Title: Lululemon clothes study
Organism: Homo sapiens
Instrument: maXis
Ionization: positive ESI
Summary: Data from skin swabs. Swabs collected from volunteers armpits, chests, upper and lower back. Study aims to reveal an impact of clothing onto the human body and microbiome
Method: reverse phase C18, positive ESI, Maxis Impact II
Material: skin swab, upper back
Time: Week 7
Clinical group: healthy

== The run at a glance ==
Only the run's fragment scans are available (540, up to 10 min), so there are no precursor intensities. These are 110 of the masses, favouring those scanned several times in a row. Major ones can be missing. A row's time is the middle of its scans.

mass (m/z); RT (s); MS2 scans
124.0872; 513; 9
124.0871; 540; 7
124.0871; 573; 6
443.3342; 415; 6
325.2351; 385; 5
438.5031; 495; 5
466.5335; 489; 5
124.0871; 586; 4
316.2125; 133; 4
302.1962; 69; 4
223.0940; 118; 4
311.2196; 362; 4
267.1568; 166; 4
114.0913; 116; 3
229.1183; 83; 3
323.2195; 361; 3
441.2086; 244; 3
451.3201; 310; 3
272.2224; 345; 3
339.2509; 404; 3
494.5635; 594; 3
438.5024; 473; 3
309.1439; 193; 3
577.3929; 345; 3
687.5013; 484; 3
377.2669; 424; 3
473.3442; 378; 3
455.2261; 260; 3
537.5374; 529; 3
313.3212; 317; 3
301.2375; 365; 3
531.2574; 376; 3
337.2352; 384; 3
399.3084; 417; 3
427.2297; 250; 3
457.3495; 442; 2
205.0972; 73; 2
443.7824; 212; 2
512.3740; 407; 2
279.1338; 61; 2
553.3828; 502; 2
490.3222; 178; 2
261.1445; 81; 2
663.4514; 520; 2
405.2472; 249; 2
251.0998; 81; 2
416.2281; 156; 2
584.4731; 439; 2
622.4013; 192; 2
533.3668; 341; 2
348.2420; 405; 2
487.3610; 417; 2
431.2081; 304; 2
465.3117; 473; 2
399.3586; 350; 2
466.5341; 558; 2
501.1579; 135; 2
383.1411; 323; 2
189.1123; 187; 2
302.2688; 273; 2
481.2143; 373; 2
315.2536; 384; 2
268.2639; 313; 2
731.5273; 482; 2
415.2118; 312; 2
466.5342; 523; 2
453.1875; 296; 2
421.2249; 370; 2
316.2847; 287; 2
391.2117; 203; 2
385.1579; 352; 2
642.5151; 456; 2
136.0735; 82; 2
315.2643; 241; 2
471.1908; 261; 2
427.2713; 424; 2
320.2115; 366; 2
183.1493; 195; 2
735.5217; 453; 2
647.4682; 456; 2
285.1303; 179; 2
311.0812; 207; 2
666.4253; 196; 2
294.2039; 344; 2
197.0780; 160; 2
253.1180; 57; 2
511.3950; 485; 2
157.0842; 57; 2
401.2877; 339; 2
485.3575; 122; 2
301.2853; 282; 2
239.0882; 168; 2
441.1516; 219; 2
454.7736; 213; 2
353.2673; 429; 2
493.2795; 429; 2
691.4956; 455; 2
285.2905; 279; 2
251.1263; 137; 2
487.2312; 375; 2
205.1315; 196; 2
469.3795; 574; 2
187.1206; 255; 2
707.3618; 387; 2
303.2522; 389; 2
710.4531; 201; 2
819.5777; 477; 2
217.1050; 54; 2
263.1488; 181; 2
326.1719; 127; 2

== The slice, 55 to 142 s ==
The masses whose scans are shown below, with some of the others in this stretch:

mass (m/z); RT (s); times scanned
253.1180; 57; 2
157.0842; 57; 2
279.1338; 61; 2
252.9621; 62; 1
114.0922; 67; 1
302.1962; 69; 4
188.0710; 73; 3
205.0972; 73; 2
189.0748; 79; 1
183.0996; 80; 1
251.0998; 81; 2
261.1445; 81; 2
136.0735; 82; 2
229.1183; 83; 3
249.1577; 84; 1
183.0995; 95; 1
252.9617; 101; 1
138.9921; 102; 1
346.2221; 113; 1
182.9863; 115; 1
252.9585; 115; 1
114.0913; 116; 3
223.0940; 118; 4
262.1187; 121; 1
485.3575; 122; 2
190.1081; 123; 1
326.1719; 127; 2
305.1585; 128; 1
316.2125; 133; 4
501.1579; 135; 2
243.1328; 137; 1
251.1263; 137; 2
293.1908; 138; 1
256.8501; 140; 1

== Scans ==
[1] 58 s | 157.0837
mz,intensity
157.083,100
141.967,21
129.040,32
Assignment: Tentative composition C6H14NaO3+. A better scan would help confirm this.

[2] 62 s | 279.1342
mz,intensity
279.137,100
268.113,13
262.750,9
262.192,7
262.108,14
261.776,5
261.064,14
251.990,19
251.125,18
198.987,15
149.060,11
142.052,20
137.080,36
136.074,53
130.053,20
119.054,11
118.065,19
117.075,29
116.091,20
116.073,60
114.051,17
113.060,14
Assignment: [M+H]+ of C14H18N2O4; probably tyrosyl-proline, NC(Cc1ccc(O)cc1)C(=O)N1CCCC1C(=O)O or a near isomer. (p = 0.77). Likely class: Carboxylic acids and derivatives.
Chance of each structure for C14H18N2O4 [M+H]+: tyrosyl-proline, NC(Cc1ccc(O)cc1)C(=O)N1CCCC1C(=O)O, p=0.36; NC(Cc1ccc(O)cc1)C(=O)N1CCC(C(=O)O)C1, p=0.10; not listed, p=0.54
Assigned peaks: 279.137: C14H19N2O4+ (precursor); 262.108: C14H16NO4+; 149.060: C9H9O2+; 137.080: C5H13O4+; 136.074: C8H10NO+; 118.065: C8H8N+; 116.073: C5H10NO2+; 113.060: C6H9O2+

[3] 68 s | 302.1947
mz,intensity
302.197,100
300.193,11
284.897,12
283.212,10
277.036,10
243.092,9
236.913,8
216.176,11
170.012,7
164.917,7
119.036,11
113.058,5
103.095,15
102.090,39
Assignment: Tentative composition C15H28NO5+. A better scan would help confirm this.

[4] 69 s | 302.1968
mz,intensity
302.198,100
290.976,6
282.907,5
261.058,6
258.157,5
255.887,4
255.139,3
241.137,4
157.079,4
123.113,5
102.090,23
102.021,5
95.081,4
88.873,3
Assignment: Tentative composition C15H28NO5+. A better scan would help confirm this.

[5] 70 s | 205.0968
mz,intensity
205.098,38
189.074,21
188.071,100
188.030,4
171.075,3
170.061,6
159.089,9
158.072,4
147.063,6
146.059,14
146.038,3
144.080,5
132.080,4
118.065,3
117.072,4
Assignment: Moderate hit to Tryptophan, NC(Cc1c[nH]c2ccccc12)C(=O)O; C11H12N2O2 as [M+H]+. The formula is firmer than the structure. Could also be O=C(O)CNCc1c[nH]c2ccccc12.
Assigned peaks: 205.098: C11H13N2O2+ (precursor); 188.071: C11H10NO2+; 170.061: C11H8NO+; 146.059: C9H8NO+; 144.080: C10H10N+; 132.080: C9H10N+; 118.065: C8H8N+

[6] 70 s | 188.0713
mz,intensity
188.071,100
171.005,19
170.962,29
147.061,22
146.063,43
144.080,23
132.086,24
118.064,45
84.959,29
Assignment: Comes out with scan 5, and together they fit one molecule, C11H12N2O2, as [M+H]+ there and [M+H-NH3]+ here. The ion is then C11H10NO2+.

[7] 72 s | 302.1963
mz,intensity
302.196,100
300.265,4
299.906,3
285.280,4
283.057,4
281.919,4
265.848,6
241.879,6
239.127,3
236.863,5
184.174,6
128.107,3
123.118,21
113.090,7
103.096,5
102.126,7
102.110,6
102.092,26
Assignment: Tentative composition C15H28NO5+.

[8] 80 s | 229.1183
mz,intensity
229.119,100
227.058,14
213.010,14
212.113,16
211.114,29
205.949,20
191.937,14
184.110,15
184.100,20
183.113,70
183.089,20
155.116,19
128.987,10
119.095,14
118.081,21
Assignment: Ion formula C10H17N2O4+; adduct and structure open. A better scan would help confirm this.

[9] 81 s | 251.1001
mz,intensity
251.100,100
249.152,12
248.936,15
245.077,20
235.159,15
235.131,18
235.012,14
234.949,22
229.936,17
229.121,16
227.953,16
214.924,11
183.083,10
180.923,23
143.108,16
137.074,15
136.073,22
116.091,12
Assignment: Ion formula C10H16N2NaO4+; adduct and structure open. This ion alone may not settle the call. Much of the strong signal is not assigned to this ion.

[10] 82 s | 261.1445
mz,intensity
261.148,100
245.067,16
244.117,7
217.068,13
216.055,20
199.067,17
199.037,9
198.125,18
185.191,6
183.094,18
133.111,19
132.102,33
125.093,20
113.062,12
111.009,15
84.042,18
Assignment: Ion formula C11H21N2O5+; adduct and structure open. A better scan would help confirm this.

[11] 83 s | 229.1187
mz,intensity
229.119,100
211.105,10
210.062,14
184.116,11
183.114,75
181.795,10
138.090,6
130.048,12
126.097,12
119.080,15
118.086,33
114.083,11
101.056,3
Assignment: C10H17N2O4+; most likely C10H16N2O4 as [M+H]+. No structure assigned. A better scan would help confirm this. (p = 0.82).
Chance of each structure for C10H16N2O4 [M+H]+: Pyroglutamylvaline, CC(C)C(NC(=O)C1CCC(=O)N1)C(=O)O, p=0.24; not listed, p=0.76
Assigned peaks: 229.119: C10H17N2O4+ (precursor); 183.114: C9H15N2O2+; 138.090: C8H12NO+; 119.080: C4H11N2O2+; 118.086: C5H12NO2+

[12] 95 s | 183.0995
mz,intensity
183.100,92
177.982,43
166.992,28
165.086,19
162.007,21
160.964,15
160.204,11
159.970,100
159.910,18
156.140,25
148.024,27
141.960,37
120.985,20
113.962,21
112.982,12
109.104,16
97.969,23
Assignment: Tentative composition C10H15O3+. A better scan would help confirm this. Much of the strong signal is not assigned to this ion.

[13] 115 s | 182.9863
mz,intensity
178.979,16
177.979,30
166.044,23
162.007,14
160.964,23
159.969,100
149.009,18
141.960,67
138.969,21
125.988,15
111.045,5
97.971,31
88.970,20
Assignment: Reads as inorganic or metal-containing ion. (p = 0.80)

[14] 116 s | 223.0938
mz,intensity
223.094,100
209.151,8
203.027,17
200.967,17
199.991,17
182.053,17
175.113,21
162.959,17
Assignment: Ion formula C10H16NaO4+; adduct and structure open. A better scan would help confirm this.

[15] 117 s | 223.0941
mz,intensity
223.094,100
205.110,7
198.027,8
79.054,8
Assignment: Tentative composition C10H16NaO4+.

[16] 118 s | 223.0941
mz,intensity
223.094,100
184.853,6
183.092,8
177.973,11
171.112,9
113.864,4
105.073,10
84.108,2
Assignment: Tentative composition C10H16NaO4+. A better scan would help confirm this.

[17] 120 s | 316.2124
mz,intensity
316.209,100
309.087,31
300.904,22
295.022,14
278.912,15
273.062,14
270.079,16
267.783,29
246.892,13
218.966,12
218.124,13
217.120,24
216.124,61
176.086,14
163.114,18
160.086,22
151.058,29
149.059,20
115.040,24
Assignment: Tentative composition C16H30NO5+. A better scan would help confirm this.

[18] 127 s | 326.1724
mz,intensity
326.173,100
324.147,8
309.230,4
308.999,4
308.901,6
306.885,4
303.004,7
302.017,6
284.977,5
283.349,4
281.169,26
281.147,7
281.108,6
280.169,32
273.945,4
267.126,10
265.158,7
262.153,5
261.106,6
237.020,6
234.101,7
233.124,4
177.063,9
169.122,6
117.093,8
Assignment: Tentative composition C15H24N3O5+. A better scan would help confirm this.

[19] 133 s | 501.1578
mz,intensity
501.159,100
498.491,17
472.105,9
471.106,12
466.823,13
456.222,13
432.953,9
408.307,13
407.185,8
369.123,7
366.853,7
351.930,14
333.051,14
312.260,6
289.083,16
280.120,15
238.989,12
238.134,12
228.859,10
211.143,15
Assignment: Tentative composition C20H30NaO13+. This ion alone may not settle the call.

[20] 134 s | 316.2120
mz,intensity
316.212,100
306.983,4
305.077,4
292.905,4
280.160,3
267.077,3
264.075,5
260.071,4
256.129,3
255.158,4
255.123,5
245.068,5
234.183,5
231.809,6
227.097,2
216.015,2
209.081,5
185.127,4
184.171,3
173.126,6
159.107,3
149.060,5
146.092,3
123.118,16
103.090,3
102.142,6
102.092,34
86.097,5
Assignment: C16H30NO5+; most likely C16H29NO5 as [M+H]+. No structure assigned. A better scan would help confirm this. (p = 0.85).
Chance of each structure for C16H29NO5 [M+H]+: COC(=O)CCC(=O)OCCN1C(C)(C)CC(O)CC1(C)C, p=0.09; CC1(C)CC(OC(=O)CCCC(=O)O)CC(C)(C)N1CCO (in silico), p=0.03; not listed, p=0.88
Assigned peaks: 316.212: C16H30NO5+ (precursor); 255.158: C14H23O4+; 184.171: C11H22NO+; 149.060: C9H9O2+; 123.118: C9H15+; 102.092: C5H12NO+; 86.097: C5H12N+

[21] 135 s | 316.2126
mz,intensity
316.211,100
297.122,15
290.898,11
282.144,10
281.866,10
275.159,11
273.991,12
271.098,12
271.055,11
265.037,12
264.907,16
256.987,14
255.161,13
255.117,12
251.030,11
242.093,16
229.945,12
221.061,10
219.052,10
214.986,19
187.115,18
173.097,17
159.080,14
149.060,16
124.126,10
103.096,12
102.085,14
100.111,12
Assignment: Tentative composition C16H30NO5+. A better scan would help confirm this. Much of the strong signal is not assigned to this ion.

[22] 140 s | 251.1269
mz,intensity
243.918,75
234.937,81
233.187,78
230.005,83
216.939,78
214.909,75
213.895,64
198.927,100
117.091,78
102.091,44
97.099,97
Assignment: Tentative composition C12H20NaO4+. A better scan would help confirm this. Much of the strong signal is not assigned to this ion.

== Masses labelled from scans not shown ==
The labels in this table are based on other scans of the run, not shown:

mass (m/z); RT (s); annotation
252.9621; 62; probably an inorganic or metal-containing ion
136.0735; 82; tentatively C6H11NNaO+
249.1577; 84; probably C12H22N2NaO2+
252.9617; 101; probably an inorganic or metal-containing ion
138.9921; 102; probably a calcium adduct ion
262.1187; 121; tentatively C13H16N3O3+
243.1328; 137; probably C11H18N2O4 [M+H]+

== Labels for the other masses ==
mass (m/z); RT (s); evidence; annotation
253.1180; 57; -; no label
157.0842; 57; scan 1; tentatively C6H14NaO3+
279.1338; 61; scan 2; likely tyrosyl-proline or an isomer, C14H18N2O4 [M+H]+
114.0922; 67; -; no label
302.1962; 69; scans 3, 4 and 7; tentatively C15H28NO5+
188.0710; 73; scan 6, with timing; probably [M+H-NH3]+ of the molecule that gives 205.0972 (tentatively Tryptophan or an isomer)
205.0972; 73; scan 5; tentatively Tryptophan or an isomer, C11H12N2O2 [M+H]+
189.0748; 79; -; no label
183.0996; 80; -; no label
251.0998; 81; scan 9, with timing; probably [M+Na]+ of the molecule that gives 229.1183 (C10H16N2O4)
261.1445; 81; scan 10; probably C11H21N2O5+
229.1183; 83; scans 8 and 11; probably C10H16N2O4 [M+H]+
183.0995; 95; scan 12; tentatively C10H15O3+ (the spectrum may be mixed)
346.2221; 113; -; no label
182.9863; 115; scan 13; probably an inorganic or metal-containing ion
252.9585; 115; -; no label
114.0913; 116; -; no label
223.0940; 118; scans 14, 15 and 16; probably C10H16NaO4+
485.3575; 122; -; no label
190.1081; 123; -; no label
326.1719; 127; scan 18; tentatively C15H24N3O5+
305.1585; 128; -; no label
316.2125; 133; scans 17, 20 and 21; probably C16H29NO5 [M+H]+
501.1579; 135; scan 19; tentatively C20H30NaO13+
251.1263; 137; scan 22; tentatively C12H20NaO4+ (the spectrum may be mixed)
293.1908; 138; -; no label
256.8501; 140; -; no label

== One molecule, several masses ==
- At 73 s, 2 masses probably come from one molecule, tentatively Tryptophan or an isomer (C11H12N2O2): 205.0972 [M+H]+ and 188.0710 [M+H-NH3]+.
- At 83 s, 2 masses probably come from one molecule, C10H16N2O4: 229.1183 [M+H]+ and 251.0998 [M+Na]+.